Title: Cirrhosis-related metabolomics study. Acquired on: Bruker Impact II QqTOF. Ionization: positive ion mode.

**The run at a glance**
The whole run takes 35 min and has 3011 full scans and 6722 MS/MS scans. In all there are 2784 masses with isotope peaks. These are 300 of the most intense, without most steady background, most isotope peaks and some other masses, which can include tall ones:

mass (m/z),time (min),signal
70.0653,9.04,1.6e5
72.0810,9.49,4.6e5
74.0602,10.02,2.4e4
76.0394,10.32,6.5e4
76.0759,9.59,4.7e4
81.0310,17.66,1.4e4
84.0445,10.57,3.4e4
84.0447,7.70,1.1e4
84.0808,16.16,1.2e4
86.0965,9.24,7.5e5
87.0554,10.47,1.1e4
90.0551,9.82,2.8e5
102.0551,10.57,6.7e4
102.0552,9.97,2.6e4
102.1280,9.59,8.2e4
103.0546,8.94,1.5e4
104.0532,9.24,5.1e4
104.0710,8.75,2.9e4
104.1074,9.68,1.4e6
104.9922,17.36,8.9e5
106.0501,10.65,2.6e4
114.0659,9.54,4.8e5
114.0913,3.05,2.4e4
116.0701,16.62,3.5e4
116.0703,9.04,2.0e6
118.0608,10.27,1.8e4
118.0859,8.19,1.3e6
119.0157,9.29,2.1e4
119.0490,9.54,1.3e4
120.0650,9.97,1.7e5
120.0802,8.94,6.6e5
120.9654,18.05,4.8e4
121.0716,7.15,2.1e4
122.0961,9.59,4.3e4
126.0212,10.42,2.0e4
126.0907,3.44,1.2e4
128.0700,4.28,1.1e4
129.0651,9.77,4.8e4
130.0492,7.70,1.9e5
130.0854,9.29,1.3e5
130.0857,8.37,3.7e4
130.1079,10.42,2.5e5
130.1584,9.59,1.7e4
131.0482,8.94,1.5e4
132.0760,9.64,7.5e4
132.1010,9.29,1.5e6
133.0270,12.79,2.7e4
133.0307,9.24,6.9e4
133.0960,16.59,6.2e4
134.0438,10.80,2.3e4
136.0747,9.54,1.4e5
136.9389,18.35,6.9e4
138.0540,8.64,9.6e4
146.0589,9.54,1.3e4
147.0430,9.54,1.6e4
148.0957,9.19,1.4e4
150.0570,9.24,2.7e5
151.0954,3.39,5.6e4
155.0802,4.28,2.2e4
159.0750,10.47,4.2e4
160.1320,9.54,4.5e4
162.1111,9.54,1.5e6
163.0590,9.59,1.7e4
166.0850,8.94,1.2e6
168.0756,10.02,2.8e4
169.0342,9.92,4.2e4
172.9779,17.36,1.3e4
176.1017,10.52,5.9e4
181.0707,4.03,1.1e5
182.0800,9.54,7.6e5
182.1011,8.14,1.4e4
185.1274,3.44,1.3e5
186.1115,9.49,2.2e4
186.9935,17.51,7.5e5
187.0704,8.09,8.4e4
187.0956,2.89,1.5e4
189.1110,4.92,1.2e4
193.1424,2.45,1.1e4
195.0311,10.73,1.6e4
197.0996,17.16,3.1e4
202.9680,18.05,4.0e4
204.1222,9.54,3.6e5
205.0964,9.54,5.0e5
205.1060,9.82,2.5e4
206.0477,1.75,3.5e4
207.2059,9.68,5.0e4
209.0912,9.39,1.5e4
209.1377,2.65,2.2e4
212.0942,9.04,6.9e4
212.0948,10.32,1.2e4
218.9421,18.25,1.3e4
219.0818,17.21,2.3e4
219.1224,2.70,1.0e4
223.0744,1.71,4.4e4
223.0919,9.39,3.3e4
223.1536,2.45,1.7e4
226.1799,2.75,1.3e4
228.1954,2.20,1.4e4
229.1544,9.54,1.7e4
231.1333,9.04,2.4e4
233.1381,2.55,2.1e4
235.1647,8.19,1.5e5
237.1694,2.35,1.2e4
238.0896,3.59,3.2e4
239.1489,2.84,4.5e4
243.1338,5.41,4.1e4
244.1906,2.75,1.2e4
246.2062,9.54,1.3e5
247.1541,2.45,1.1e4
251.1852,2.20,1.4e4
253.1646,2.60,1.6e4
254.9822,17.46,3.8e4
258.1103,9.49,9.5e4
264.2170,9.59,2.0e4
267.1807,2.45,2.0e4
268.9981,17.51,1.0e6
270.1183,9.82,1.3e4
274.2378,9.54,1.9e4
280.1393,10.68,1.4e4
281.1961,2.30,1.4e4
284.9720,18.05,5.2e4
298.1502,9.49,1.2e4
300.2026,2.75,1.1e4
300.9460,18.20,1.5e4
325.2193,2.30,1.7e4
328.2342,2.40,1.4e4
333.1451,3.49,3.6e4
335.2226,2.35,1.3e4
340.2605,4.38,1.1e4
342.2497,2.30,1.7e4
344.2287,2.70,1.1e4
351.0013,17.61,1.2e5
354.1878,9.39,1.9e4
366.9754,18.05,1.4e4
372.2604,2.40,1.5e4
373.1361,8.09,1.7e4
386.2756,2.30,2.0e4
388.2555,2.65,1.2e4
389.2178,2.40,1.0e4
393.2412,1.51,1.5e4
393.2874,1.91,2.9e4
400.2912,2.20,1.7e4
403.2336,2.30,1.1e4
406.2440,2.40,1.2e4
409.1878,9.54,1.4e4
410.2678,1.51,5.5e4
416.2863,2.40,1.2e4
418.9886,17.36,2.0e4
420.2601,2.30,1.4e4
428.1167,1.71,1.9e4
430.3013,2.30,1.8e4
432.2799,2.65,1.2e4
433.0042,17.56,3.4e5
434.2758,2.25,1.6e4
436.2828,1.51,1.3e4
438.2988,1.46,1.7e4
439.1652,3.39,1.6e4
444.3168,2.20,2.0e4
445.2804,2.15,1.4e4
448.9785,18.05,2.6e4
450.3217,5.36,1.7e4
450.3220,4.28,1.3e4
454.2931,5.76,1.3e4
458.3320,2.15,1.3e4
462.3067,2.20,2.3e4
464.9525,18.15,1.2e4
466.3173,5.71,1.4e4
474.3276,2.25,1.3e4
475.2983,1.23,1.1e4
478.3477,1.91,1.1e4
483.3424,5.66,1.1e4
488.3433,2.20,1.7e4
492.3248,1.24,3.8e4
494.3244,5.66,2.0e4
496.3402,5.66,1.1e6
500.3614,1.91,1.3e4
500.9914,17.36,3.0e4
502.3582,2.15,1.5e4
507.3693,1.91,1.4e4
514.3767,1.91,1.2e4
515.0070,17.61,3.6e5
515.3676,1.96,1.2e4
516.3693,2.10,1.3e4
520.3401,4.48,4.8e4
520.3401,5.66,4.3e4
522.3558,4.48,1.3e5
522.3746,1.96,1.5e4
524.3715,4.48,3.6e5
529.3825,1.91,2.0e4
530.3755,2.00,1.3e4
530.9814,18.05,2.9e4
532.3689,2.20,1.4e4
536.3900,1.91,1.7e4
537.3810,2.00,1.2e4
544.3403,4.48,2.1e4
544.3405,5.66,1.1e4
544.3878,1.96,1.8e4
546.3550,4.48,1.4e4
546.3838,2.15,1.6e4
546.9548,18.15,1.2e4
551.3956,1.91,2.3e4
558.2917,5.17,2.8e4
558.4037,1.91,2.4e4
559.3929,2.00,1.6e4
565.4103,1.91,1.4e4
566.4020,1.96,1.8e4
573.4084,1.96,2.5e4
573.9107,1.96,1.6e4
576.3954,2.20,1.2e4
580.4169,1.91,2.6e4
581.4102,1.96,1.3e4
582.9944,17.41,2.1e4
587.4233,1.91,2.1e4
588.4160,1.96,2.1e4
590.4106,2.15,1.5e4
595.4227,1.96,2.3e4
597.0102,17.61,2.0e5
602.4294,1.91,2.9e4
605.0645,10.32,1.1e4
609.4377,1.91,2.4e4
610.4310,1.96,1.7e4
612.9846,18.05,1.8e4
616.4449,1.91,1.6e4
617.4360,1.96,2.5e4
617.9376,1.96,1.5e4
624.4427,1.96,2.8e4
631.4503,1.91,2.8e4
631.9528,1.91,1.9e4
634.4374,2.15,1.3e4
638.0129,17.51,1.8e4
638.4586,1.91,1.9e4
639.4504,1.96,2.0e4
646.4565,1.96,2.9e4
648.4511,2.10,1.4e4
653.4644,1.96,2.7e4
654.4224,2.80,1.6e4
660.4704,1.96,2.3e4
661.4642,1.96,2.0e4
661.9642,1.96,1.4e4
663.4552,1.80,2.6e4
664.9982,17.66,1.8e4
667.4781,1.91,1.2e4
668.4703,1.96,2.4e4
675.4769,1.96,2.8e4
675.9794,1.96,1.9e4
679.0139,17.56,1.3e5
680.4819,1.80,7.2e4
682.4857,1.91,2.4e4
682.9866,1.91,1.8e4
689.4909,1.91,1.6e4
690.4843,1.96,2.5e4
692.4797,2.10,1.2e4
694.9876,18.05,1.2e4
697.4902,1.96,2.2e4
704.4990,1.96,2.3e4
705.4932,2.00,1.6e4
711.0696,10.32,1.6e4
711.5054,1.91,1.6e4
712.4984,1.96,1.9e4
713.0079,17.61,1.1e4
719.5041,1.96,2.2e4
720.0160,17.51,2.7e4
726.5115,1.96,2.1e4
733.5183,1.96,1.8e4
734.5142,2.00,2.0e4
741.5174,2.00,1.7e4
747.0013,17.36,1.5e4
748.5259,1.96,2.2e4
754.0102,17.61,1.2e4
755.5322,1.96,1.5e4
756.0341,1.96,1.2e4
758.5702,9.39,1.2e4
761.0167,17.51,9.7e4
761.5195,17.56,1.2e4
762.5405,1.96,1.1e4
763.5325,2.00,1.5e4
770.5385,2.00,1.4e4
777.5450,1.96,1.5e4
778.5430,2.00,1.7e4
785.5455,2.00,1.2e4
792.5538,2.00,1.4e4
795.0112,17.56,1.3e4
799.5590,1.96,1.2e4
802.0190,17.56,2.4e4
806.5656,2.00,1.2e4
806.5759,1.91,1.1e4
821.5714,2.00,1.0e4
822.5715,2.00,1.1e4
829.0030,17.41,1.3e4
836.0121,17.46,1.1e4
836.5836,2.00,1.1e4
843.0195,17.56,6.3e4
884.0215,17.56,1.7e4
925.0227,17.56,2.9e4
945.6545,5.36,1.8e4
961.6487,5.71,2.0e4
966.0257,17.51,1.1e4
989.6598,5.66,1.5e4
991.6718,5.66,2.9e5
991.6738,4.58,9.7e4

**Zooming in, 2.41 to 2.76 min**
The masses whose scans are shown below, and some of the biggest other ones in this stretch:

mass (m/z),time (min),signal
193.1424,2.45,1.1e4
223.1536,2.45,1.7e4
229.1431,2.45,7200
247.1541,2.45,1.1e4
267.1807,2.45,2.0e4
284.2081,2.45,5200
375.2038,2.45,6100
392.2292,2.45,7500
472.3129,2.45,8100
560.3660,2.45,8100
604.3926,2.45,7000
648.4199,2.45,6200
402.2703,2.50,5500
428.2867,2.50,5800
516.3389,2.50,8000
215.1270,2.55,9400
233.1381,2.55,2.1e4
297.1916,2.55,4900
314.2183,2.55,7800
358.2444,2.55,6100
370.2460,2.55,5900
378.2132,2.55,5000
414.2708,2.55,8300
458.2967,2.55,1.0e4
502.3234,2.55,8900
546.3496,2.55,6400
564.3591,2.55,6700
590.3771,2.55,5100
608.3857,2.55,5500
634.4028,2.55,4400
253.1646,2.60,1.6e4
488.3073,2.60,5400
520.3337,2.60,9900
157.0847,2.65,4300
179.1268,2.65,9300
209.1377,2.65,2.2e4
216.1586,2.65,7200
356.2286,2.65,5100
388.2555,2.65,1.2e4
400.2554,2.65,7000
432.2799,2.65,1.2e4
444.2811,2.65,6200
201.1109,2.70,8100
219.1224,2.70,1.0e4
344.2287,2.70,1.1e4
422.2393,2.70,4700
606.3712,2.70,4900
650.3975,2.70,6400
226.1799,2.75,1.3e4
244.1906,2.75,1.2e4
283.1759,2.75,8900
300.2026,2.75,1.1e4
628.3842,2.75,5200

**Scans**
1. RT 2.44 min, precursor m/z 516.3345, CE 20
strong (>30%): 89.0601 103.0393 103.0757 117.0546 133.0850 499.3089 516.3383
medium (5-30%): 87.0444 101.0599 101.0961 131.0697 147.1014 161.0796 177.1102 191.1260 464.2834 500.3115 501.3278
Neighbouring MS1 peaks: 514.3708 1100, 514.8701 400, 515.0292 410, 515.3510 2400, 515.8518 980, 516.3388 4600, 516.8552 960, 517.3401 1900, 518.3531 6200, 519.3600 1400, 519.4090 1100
Ion formula C23H50NO11+; adduct and structure open. Estimated probability 0.99.
Peaks:
87.0444 C4H7O2+
89.0601 C4H9O2+
101.0599 C5H9O2+
101.0961 C6H13O+
103.0393 C4H7O3+
103.0757 C5H11O2+
117.0546 C5H9O3+
131.0697 C6H11O3+
133.0850 C6H13O3+
147.1014 C7H15O3+
161.0796 C7H13O4+
177.1102 C8H17O4+
191.1260 C9H19O4+
464.2834 C22H42NO9+
499.3089 C23H47O11+
516.3383 C23H50NO11+ (precursor)

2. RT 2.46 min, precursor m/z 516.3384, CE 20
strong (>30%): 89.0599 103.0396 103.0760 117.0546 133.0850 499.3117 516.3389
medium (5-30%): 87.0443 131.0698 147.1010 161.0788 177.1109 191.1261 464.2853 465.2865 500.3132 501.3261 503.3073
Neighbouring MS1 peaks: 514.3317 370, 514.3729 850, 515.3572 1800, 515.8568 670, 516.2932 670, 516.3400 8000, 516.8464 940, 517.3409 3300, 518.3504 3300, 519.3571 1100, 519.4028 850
Ion formula C23H50NO11+; adduct and structure open. Estimated probability 0.99.
Peaks:
87.0443 C4H7O2+
89.0599 C4H9O2+
103.0396 C4H7O3+
103.0760 C5H11O2+
117.0546 C5H9O3+
131.0698 C6H11O3+
133.0850 C6H13O3+
147.1010 C7H15O3+
177.1109 C8H17O4+
191.1261 C9H19O4+
464.2853 C22H42NO9+
499.3117 C23H47O11+
516.3389 C23H50NO11+ (precursor)

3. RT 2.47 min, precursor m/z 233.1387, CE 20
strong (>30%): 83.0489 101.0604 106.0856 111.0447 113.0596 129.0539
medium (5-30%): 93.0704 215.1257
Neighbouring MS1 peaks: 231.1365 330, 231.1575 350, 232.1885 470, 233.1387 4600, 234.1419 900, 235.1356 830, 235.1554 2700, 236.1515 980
Likely formula C11H20O5 ([M+H]+, ion C11H21O5+). Estimated probability 0.93.
Ranked candidates for C11H20O5 [M+H]+:
0.28 neopentyl glycol adipate, CC(C)(CO)COC(=O)CCCCC(=O)O
0.03 6-(5-hydroxypentoxy)-6-oxohexanoic acid, O=C(O)CCCCC(=O)OCCCCCO
0.69 other
Peaks:
83.0489 C5H7O+
93.0704 C7H9+
101.0604 C5H9O2+
111.0447 C6H7O2+
113.0596 C6H9O2+
129.0539 C6H9O3+
215.1257 C11H19O4+

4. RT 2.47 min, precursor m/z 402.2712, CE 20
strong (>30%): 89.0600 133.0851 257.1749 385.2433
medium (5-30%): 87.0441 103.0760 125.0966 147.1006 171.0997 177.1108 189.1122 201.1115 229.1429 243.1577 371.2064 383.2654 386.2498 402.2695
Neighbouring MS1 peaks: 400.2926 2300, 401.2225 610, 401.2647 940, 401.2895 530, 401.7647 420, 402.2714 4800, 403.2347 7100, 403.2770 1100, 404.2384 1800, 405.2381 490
[M+NH4]+ of C17H36O9, probably COCCOCCOCCOCCOCCOCCOCCOCCO. Estimated probability 0.70. Class: Organooxygen compounds. This scan alone may not settle the call.
Ranked candidates for C17H36O9 [M+NH4]+:
0.70 COCCOCCOCCOCCOCCOCCOCCOCCO
0.30 other
Peaks:
87.0441 C4H7O2+
89.0600 C4H9O2+
103.0760 C5H11O2+ (piece *CCOCCOC)
125.0966 C8H13O+
133.0851 C6H13O3+
147.1006 C7H15O3+ (piece *CCOCCOCCOC)
171.0997 C9H15O3+
177.1108 C8H17O4+
189.1122 C9H17O4+
201.1115 C10H17O4+
257.1749 C14H25O4+
385.2433 C17H37O9+
402.2695 C17H40NO9+ (precursor)

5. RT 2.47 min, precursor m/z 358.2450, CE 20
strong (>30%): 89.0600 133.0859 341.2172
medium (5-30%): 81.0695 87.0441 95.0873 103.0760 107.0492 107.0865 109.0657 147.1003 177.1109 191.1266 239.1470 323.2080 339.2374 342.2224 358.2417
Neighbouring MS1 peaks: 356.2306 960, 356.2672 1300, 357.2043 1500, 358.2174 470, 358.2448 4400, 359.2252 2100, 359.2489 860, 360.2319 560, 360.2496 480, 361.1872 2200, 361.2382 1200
Likely formula C15H32O8 ([M+NH4]+, ion C15H36NO8+). Estimated probability 0.96. Class: Organooxygen compounds.
Peaks:
81.0695 C6H9+
87.0441 C4H7O2+
89.0600 C4H9O2+
95.0873 C7H11+
103.0760 C5H11O2+
107.0492 C7H7O+
107.0865 C8H11+
109.0657 C7H9O+
133.0859 C6H13O3+
147.1003 C7H15O3+
177.1109 C8H17O4+
191.1266 C9H19O4+
239.1470 C10H23O6+
323.2080 C15H31O7+
341.2172 C15H33O8+
358.2417 C15H36NO8+ (precursor)

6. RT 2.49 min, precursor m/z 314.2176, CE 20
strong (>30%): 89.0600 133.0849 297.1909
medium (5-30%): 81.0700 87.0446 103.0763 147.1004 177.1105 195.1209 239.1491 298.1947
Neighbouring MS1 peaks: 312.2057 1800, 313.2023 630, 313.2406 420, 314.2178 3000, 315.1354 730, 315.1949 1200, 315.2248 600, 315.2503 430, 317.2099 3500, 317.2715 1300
Likely formula C13H28O7 ([M+NH4]+, ion C13H32NO7+). Estimated probability 0.99. Class: Organooxygen compounds.
Peaks:
81.0700 C6H9+
87.0446 C4H7O2+
89.0600 C4H9O2+
103.0763 C5H11O2+
133.0849 C6H13O3+
147.1004 C7H15O3+
195.1209 C8H19O5+
239.1491 C10H23O6+
297.1909 C13H29O7+

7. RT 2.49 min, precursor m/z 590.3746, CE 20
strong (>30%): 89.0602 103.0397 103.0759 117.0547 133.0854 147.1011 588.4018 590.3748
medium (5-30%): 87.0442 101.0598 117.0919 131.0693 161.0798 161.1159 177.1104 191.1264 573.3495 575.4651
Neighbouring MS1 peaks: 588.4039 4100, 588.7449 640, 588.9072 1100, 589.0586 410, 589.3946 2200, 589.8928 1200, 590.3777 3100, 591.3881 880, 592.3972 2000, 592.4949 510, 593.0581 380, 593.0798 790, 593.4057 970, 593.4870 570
Likely formula C26H52O13 ([M+NH4]+, ion C26H56NO13+). Estimated probability 0.96. Class: Carboxylic acids and derivatives.
Ranked candidates for C26H52O13 [M+NH4]+:
0.07 COC(=O)COCCOCCOCCOCCOCCOCCOCCOCCOCCOCCOC(C)C
0.05 CC(C)(C)OC(=O)COCCOCCOCCOCCOCCOCCOCCOCCOCCOCCO
0.88 other
Peaks:
87.0442 C4H7O2+
89.0602 C4H9O2+
101.0598 C5H9O2+
103.0397 C4H7O3+
103.0759 C5H11O2+
117.0547 C5H9O3+
117.0919 C6H13O2+
131.0693 C6H11O3+
133.0854 C6H13O3+
147.1011 C7H15O3+
161.0798 C7H13O4+
161.1159 C8H17O3+
177.1104 C8H17O4+
191.1264 C9H19O4+
573.3495 C26H53O13+
590.3748 C26H56NO13+ (precursor)

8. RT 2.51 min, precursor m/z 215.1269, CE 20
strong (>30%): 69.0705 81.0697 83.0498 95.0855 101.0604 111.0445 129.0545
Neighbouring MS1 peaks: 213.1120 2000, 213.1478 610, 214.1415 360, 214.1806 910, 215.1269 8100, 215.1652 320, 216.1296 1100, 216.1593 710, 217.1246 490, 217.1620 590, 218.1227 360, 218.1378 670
Appears at about the same time as scan 3, and together they fit one molecule, C11H20O5, as [M+H]+ there and [M+H-H2O]+ here. So this ion is probably C11H19O4+.
Ranked candidates for C11H18O4 [M+H]+:
0.18 3,3-dimethyl-1,5-dioxacycloundecane-6,11-dione, CC1(C)COC(=O)CCCCC(=O)OC1
0.15 1,7-dioxacyclotridecane-8,13-dione, O=C1CCCCC(=O)OCCCCCO1
0.67 other
Peaks:
69.0705 C5H9+
81.0697 C6H9+
83.0498 C5H7O+
95.0855 C7H11+
101.0604 C5H9O2+
111.0445 C6H7O2+
129.0545 C6H9O3+

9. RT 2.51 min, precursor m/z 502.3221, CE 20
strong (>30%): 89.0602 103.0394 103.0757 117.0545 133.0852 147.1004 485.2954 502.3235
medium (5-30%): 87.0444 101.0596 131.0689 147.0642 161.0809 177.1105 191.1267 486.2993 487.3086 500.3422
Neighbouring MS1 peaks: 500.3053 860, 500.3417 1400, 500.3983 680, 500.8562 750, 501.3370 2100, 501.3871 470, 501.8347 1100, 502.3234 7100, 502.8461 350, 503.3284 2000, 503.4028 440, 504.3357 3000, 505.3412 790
Likely formula C22H44O11 ([M+NH4]+, ion C22H48NO11+). Estimated probability 0.99. Class: Carboxylic acids and derivatives.
Ranked candidates for C22H44O11 [M+NH4]+:
0.27 COC(=O)COCCOCCOCCOCCOCCOCCOCCOCCOC(C)C
0.11 CC(C)(C)OC(=O)COCCOCCOCCOCCOCCOCCOCCOCCO
0.06 COCCOCCOCCOCCOCCOCCOCCOCCOCC(=O)OC(C)C (in silico)
0.56 other
Peaks:
87.0444 C4H7O2+
89.0602 C4H9O2+
101.0596 C5H9O2+
103.0394 C4H7O3+
103.0757 C5H11O2+
117.0545 C5H9O3+
131.0689 C6H11O3+
133.0852 C6H13O3+
147.0642 C6H11O4+
147.1004 C7H15O3+
161.0809 C7H13O4+
177.1105 C8H17O4+
191.1267 C9H19O4+
485.2954 C22H45O11+
502.3235 C22H48NO11+ (precursor)

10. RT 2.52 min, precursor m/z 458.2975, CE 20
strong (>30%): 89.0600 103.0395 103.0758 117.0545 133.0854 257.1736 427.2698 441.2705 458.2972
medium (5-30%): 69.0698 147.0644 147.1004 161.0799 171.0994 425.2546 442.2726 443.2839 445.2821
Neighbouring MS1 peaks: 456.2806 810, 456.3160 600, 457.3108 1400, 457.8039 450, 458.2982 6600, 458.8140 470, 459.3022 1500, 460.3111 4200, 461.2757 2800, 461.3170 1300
Likely formula C20H40O10 ([M+NH4]+, ion C20H44NO10+). Estimated probability 0.97.
Ranked candidates for C20H40O10 [M+NH4]+:
0.16 COC(=O)COCCOCCOCCOCCOCCOCCOCCOC(C)C
0.12 CC(C)(C)OC(=O)COCCOCCOCCOCCOCCOCCOCCO
0.72 other
Peaks:
69.0698 C5H9+
89.0600 C4H9O2+
103.0395 C4H7O3+
103.0758 C5H11O2+
117.0545 C5H9O3+
133.0854 C6H13O3+
147.0644 C6H11O4+
147.1004 C7H15O3+
161.0799 C7H13O4+
441.2705 C20H41O10+
458.2972 C20H44NO10+ (precursor)

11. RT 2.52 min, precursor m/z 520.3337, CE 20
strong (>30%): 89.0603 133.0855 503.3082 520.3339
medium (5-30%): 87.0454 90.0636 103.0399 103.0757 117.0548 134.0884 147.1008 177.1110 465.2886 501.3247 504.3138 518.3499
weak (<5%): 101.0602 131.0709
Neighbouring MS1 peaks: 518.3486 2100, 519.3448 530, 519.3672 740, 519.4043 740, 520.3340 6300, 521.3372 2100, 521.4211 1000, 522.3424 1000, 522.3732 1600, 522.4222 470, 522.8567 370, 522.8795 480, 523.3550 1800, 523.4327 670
C22H46O12, seen as [M+NH4]+; assigned to undecaethylene glycol, OCCOCCOCCOCCOCCOCCOCCOCCOCCOCCOCCO. Estimated probability 0.92. Class: Organooxygen compounds.
Ranked candidates for C22H46O12 [M+NH4]+:
0.92 undecaethylene glycol, OCCOCCOCCOCCOCCOCCOCCOCCOCCOCCOCCO
0.08 other
Peaks:
87.0454 C4H7O2+
89.0603 C4H9O2+ (piece *CCOCCO)
101.0602 C5H9O2+
103.0399 C4H7O3+
103.0757 C5H11O2+
117.0548 C5H9O3+
131.0709 C6H11O3+
133.0855 C6H13O3+ (piece *CCOCCOCCO)
147.1008 C7H15O3+
177.1110 C8H17O4+ (piece *CCOCCOCCOCCO)
503.3082 C22H47O12+
520.3339 C22H50NO12+ (precursor)

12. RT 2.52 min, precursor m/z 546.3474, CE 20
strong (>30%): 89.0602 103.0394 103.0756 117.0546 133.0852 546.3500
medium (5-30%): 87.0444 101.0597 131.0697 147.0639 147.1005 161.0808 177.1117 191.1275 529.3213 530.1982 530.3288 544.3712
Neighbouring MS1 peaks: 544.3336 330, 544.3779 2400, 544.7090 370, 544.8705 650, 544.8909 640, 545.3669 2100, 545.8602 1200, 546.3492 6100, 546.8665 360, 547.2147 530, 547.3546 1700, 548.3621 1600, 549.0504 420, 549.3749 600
Likely formula C24H48O12 ([M+NH4]+, ion C24H52NO12+). Estimated probability 0.99. Class: Carboxylic acids and derivatives.
Ranked candidates for C24H48O12 [M+NH4]+:
0.14 COC(=O)COCCOCCOCCOCCOCCOCCOCCOCCOCCOC(C)C
0.08 CC(C)(C)OC(=O)COCCOCCOCCOCCOCCOCCOCCOCCOCCO
0.04 COCCOCCOCCOCCOCCOCCOCCOCCOCCOCC(=O)OC(C)C (in silico)
0.74 other
Peaks:
87.0444 C4H7O2+
89.0602 C4H9O2+
101.0597 C5H9O2+
103.0394 C4H7O3+
103.0756 C5H11O2+
117.0546 C5H9O3+
131.0697 C6H11O3+
133.0852 C6H13O3+
147.0639 C6H11O4+
147.1005 C7H15O3+
161.0808 C7H13O4+
177.1117 C8H17O4+
191.1275 C9H19O4+
529.3213 C24H49O12+
546.3500 C24H52NO12+ (precursor)

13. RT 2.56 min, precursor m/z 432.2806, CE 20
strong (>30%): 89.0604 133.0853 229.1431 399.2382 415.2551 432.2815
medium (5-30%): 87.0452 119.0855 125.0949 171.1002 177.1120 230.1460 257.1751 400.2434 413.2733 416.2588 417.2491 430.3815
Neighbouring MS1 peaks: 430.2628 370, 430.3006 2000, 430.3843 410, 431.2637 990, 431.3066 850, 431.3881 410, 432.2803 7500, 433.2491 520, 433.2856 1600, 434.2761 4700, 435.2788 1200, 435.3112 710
[M+NH4]+ of C18H38O10, probably Nonaethylene glycol, OCCOCCOCCOCCOCCOCCOCCOCCOCCO. Estimated probability 0.77.
Ranked candidates for C18H38O10 [M+NH4]+:
0.77 Nonaethylene glycol, OCCOCCOCCOCCOCCOCCOCCOCCOCCO
0.23 other
Peaks:
87.0452 C4H7O2+
89.0604 C4H9O2+ (piece *CCOCCO)
119.0855 C9H11+
125.0949 C8H13O+
133.0853 C6H13O3+ (piece *CCOCCOCCO)
171.1002 C9H15O3+
177.1120 C8H17O4+ (piece *CCOCCOCCOCCO)
229.1431 C12H21O4+
415.2551 C18H39O10+
432.2815 C18H42NO10+ (precursor)

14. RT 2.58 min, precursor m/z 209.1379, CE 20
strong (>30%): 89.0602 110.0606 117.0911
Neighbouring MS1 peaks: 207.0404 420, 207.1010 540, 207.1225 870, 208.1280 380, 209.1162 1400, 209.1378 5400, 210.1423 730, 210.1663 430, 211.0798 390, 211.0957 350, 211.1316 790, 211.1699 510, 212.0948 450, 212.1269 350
Ion formula C9H21O5+; adduct and structure open. This scan alone may not settle the call. Estimated probability 0.97.
Ranked candidates for C9H20O5 [M+H]+:
0.10 COCCOCCOCCOCCO
0.90 other
Peaks:
89.0602 C4H9O2+
117.0911 C6H13O2+

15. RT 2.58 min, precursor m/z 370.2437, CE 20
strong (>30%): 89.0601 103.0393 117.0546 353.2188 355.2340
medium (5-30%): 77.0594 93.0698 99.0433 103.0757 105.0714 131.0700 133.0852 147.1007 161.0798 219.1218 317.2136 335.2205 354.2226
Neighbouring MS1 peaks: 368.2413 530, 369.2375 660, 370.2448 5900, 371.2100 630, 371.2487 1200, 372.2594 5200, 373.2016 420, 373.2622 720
Likely formula C16H32O8 ([M+NH4]+, ion C16H36NO8+). This scan alone may not settle the call. Estimated probability 0.90.
Peaks:
77.0594 C3H9O2+
89.0601 C4H9O2+
93.0698 C7H9+
99.0433 C5H7O2+
103.0393 C4H7O3+
103.0757 C5H11O2+
105.0714 C8H9+
117.0546 C5H9O3+
131.0700 C6H11O3+
133.0852 C6H13O3+
147.1007 C7H15O3+
161.0798 C7H13O4+
353.2188 C16H33O8+

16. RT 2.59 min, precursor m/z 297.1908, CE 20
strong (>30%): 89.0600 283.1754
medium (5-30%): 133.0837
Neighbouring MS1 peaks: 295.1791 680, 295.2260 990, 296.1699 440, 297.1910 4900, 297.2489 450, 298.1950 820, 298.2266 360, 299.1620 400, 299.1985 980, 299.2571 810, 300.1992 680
Appears at about the same time as scan 6, and the two masses fit one molecule, C13H28O7, as [M+NH4]+ there and [M+H]+ here. Tentatively hexaethylene glycol monomethyl ether, COCCOCCOCCOCCOCCOCCO (C13H28O7, [M+H]+). This scan alone may not settle the call. Estimated probability 0.59.
Ranked candidates for C13H28O7 [M+H]+:
0.59 hexaethylene glycol monomethyl ether, COCCOCCOCCOCCOCCOCCO
0.41 other
Peaks:
89.0600 C4H9O2+
283.1754 C12H27O7+

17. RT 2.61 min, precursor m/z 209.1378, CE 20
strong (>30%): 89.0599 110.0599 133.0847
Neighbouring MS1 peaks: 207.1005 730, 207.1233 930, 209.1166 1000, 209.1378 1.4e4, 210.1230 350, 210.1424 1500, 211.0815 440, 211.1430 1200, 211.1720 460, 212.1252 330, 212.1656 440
Ion formula C9H21O5+; adduct and structure open. This scan alone may not settle the call. Estimated probability 0.97.
Ranked candidates for C9H20O5 [M+H]+:
0.10 COCCOCCOCCOCCO
0.90 other
Peaks:
89.0599 C4H9O2+
133.0847 C6H13O3+

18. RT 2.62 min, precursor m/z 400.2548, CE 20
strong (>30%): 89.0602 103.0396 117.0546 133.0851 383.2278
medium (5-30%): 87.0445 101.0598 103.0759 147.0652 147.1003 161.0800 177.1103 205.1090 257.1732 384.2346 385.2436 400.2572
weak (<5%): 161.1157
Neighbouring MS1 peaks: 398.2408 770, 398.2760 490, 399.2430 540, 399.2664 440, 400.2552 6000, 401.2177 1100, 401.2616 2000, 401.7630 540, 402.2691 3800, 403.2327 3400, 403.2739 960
Tentative composition C17H38NO9+. Estimated probability 0.63.
Ranked candidates for C17H34O9 [M+NH4]+:
0.18 CCOCCOCCOCCOCCOCCOCCOCC(=O)OC
0.06 CCOC(=O)COCCOCCOCCOCCOCCOCCOC
0.76 other
Peaks:
87.0445 C4H7O2+
89.0602 C4H9O2+
101.0598 C5H9O2+
103.0396 C4H7O3+
103.0759 C5H11O2+
117.0546 C5H9O3+
133.0851 C6H13O3+
147.0652 C6H11O4+
147.1003 C7H15O3+
161.0800 C7H13O4+
161.1157 C8H17O3+
177.1103 C8H17O4+
205.1090 C9H17O5+
257.1732 C14H25O4+
383.2278 C17H35O9+
400.2572 C17H38NO9+ (precursor)

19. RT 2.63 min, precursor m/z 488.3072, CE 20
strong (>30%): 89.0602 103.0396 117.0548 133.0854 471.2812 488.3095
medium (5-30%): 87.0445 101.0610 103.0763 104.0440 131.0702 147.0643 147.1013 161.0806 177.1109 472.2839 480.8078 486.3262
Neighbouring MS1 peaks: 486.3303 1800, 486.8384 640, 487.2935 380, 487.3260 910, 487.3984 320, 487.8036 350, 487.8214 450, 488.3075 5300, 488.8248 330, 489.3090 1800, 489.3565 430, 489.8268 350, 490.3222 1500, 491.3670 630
Likely formula C21H42O11 ([M+NH4]+, ion C21H46NO11+). This scan alone may not settle the call. Estimated probability 0.93.
Ranked candidates for C21H42O11 [M+NH4]+:
0.09 CCOC(=O)COCCOCCOCCOCCOCCOCCOCCOCCOC
0.04 CCOCCOCCOCCOCCOCCOCCOCCOCCOCC(=O)OC
0.04 CC(C)(C)OC(=O)COCCOCCOCCOCCOCCOCCOCCOCO (in silico)
0.83 other
Peaks:
87.0445 C4H7O2+
89.0602 C4H9O2+
101.0610 C5H9O2+
103.0396 C4H7O3+
103.0763 C5H11O2+
117.0548 C5H9O3+
131.0702 C6H11O3+
133.0854 C6H13O3+
147.0643 C6H11O4+
147.1013 C7H15O3+
161.0806 C7H13O4+
177.1109 C8H17O4+
471.2812 C21H43O11+
488.3095 C21H46NO11+ (precursor)

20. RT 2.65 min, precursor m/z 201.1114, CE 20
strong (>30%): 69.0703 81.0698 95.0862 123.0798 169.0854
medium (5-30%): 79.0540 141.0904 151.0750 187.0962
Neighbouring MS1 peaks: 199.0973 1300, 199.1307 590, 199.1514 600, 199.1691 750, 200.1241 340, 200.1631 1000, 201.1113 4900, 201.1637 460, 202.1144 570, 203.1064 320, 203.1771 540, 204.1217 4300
Likely formula C10H16O4 ([M+H]+, ion C10H17O4+). Estimated probability 0.92.
Peaks:
69.0703 C5H9+
79.0540 C6H7+
81.0698 C6H9+
95.0862 C7H11+
123.0798 C8H11O+
141.0904 C8H13O2+
151.0750 C9H11O2+
169.0854 C9H13O3+
187.0962 C9H15O4+

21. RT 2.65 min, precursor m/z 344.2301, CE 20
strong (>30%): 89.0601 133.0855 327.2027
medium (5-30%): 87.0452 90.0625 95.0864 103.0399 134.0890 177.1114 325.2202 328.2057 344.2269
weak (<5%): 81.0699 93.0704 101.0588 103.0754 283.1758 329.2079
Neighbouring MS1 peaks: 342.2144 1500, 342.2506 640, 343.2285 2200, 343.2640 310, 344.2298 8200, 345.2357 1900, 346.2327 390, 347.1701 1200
C14H30O8, seen as [M+NH4]+; assigned to heptaethylene glycol, OCCOCCOCCOCCOCCOCCOCCO. Estimated probability 0.94.
Ranked candidates for C14H30O8 [M+NH4]+:
0.94 heptaethylene glycol, OCCOCCOCCOCCOCCOCCOCCO
0.06 other
Peaks:
81.0699 C6H9+
87.0452 C4H7O2+
89.0601 C4H9O2+ (piece *CCOCCO)
93.0704 C7H9+
95.0864 C7H11+
103.0399 C4H7O3+
103.0754 C5H11O2+
133.0855 C6H13O3+ (piece *CCOCCOCCO)
177.1114 C8H17O4+ (piece *CCOCCOCCOCCO)
283.1758 C12H27O7+ (piece *OCCOCCOCCOCCOCCOCCO)
327.2027 C14H31O8+
344.2269 C14H34NO8+ (precursor)

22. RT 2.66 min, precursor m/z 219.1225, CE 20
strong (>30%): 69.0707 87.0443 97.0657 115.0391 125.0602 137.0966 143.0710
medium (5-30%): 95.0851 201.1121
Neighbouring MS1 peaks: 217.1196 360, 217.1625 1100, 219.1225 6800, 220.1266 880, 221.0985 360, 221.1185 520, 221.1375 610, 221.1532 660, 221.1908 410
Likely formula C10H18O5 ([M+H]+, ion C10H19O5+). Estimated probability 0.93.
Ranked candidates for C10H18O5 [M+H]+:
0.19 neopentyl glycol glutarate, CC(C)(CO)COC(=O)CCCC(=O)O
0.06 5-(5-hydroxypentoxy)-5-oxopentanoic acid, O=C(O)CCCC(=O)OCCCCCO
0.75 other
Peaks:
69.0707 C5H9+
87.0443 C4H7O2+
95.0851 C7H11+
97.0657 C6H9O+
115.0391 C5H7O3+
125.0602 C7H9O2+
137.0966 C9H13O+
143.0710 C7H11O3+
201.1121 C10H17O4+

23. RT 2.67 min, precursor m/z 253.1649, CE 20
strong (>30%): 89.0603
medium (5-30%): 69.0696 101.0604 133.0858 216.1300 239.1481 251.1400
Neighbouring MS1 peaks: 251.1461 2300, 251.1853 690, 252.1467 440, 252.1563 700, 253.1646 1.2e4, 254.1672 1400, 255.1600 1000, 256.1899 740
Likely formula C11H24O6 ([M+H]+, ion C11H25O6+). Estimated probability 0.94.
Peaks:
69.0696 C5H9+
89.0603 C4H9O2+
101.0604 C5H9O2+
133.0858 C6H13O3+
239.1481 C10H23O6+

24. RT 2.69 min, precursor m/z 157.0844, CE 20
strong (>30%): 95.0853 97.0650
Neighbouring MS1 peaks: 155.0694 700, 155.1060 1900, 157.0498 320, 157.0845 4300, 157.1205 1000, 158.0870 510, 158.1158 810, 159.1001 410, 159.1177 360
Ion formula C8H13O3+; adduct and structure open. Another ion of the same compound would help confirm this. Estimated probability 0.95.
Peaks:
95.0853 C7H11+
97.0650 C6H9O+

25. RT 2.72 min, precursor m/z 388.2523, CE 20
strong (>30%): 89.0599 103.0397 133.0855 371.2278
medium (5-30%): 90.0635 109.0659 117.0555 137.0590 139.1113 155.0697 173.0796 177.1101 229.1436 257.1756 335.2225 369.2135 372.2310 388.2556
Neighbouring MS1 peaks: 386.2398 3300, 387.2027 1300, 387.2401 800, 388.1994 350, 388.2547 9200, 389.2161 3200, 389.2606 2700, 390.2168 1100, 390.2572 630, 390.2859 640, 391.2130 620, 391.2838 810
[M+NH4]+ of C16H34O9, probably Octaethylene glycol, OCCOCCOCCOCCOCCOCCOCCOCCO. Estimated probability 0.84. Class: Organooxygen compounds.
Ranked candidates for C16H34O9 [M+NH4]+:
0.84 Octaethylene glycol, OCCOCCOCCOCCOCCOCCOCCOCCO
0.16 other
Peaks:
89.0599 C4H9O2+ (piece *CCOCCO)
103.0397 C4H7O3+
109.0659 C7H9O+
117.0555 C5H9O3+
133.0855 C6H13O3+ (piece *CCOCCOCCO)
137.0590 C8H9O2+
139.1113 C9H15O+
155.0697 C8H11O3+
173.0796 C8H13O4+
177.1101 C8H17O4+ (piece *CCOCCOCCOCCO)
257.1756 C14H25O4+
371.2278 C16H35O9+
388.2556 C16H38NO9+ (precursor)

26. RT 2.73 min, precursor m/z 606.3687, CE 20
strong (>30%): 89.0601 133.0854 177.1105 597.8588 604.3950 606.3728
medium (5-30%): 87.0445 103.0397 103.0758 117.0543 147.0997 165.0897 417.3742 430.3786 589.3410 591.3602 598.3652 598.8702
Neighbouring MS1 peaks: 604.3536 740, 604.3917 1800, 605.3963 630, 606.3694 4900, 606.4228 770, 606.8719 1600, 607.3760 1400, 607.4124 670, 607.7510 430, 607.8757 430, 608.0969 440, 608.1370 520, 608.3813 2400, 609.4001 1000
Likely multiply charged ion. Another ion of the same compound would help confirm this. Estimated probability 0.90.

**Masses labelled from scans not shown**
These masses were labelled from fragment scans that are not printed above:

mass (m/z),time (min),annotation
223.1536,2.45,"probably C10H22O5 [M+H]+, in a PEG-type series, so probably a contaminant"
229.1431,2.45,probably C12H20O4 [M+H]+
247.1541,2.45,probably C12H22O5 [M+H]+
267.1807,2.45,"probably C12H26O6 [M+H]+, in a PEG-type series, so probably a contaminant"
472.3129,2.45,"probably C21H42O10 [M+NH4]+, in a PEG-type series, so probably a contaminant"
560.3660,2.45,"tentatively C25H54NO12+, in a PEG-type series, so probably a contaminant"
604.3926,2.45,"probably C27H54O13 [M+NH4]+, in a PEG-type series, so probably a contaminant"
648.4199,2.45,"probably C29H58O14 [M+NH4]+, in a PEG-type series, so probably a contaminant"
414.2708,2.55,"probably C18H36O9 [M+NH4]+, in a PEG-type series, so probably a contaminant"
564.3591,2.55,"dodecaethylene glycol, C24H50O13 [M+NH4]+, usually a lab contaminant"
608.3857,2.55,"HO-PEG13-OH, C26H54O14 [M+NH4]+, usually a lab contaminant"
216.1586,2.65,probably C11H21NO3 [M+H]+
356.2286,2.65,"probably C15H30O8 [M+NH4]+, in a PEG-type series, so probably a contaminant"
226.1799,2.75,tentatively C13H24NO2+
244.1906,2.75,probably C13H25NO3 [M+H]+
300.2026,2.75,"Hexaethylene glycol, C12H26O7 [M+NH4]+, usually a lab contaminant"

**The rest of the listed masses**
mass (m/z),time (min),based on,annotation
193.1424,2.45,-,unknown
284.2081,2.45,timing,"probably [M+NH4]+ of the molecule that gives 267.1807 (C12H26O6), in a PEG-type series, so probably a contaminant"
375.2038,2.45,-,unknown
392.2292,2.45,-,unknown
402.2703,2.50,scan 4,"likely COCCOCCOCCOCCOCCOCCOCCOCCO, C17H36O9 [M+NH4]+, usually a lab contaminant"
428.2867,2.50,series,"likely a PEG-type polymer or detergent, one of a series 44.026 Da apart in neutral mass"
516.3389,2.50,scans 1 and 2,"C23H50NO11+, in a PEG-type series, so probably a contaminant"
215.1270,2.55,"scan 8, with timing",probably [M+H-H2O]+ of the molecule that gives 233.1381 (C11H20O5)
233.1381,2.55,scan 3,probably C11H20O5 [M+H]+
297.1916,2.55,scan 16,"tentatively hexaethylene glycol monomethyl ether, C13H28O7 [M+H]+, usually a lab contaminant"
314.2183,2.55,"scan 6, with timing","probably [M+NH4]+ of the molecule that gives 297.1916 (tentatively hexaethylene glycol monomethyl ether), usually a lab contaminant"
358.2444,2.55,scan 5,"probably C15H32O8 [M+NH4]+, in a PEG-type series, so probably a contaminant"
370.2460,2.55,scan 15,"probably C16H32O8 [M+NH4]+, in a PEG-type series, so probably a contaminant"
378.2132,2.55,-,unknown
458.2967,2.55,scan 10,"probably C20H40O10 [M+NH4]+, in a PEG-type series, so probably a contaminant"
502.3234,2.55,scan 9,"probably C22H44O11 [M+NH4]+, in a PEG-type series, so probably a contaminant"
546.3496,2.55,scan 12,"probably C24H48O12 [M+NH4]+, in a PEG-type series, so probably a contaminant"
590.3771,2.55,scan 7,"probably C26H52O13 [M+NH4]+, in a PEG-type series, so probably a contaminant"
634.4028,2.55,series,"likely a PEG-type polymer or detergent, one of a series 44.026 Da apart in neutral mass"
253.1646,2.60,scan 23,probably C11H24O6 [M+H]+
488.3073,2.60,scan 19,"probably C21H42O11 [M+NH4]+, in a PEG-type series, so probably a contaminant"
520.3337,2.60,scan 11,"undecaethylene glycol, C22H46O12 [M+NH4]+, usually a lab contaminant"
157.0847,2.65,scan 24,probably C8H13O3+
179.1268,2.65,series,"likely a PEG-type polymer or detergent, one of a series 44.026 Da apart in neutral mass"
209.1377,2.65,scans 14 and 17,probably C9H21O5+
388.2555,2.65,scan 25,"likely Octaethylene glycol, C16H34O9 [M+NH4]+, usually a lab contaminant"
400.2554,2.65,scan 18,"tentatively C17H38NO9+, in a PEG-type series, so probably a contaminant"
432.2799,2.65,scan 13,"likely Nonaethylene glycol, C18H38O10 [M+NH4]+, usually a lab contaminant"
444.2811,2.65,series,"likely a PEG-type polymer or detergent, one of a series 44.026 Da apart in neutral mass"
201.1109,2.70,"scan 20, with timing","C10H17O4+, probably an in-source fragment of the molecule that gives 219.1224 (C10H18O5)"
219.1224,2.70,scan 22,probably C10H18O5 [M+H]+
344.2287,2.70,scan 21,"heptaethylene glycol, C14H30O8 [M+NH4]+, usually a lab contaminant"
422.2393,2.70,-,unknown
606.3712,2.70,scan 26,"probably a multiply charged ion, in a PEG-type series, so probably a contaminant"
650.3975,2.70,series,"likely a PEG-type polymer or detergent, one of a series 44.026 Da apart in neutral mass"
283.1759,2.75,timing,"probably [M+H]+ of the molecule that gives 300.2026 (Hexaethylene glycol), usually a lab contaminant"
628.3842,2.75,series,"likely a PEG-type polymer or detergent, one of a series 44.026 Da apart in neutral mass"

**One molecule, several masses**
- At 2.45 min, 2 masses probably come from one molecule, C12H26O6, in a PEG-type series, so probably a contaminant: 267.1807 [M+H]+ and 284.2081 [M+NH4]+.
- At 2.55 min, 2 masses probably come from one molecule, tentatively hexaethylene glycol monomethyl ether (C13H28O7), usually a lab contaminant: 297.1916 [M+H]+ and 314.2183 [M+NH4]+.
- At 2.55 min, 2 masses probably come from one molecule, C11H20O5: 233.1381 [M+H]+ and 215.1270 [M+H-H2O]+.
- At 2.70 min, 2 masses probably come from one molecule, C10H18O5: 219.1224 [M+H]+ and 201.1109 fragment.
- At 2.75 min, 2 masses probably come from one molecule, Hexaethylene glycol (C12H26O7), usually a lab contaminant: 300.2026 [M+NH4]+ and 283.1759 [M+H]+.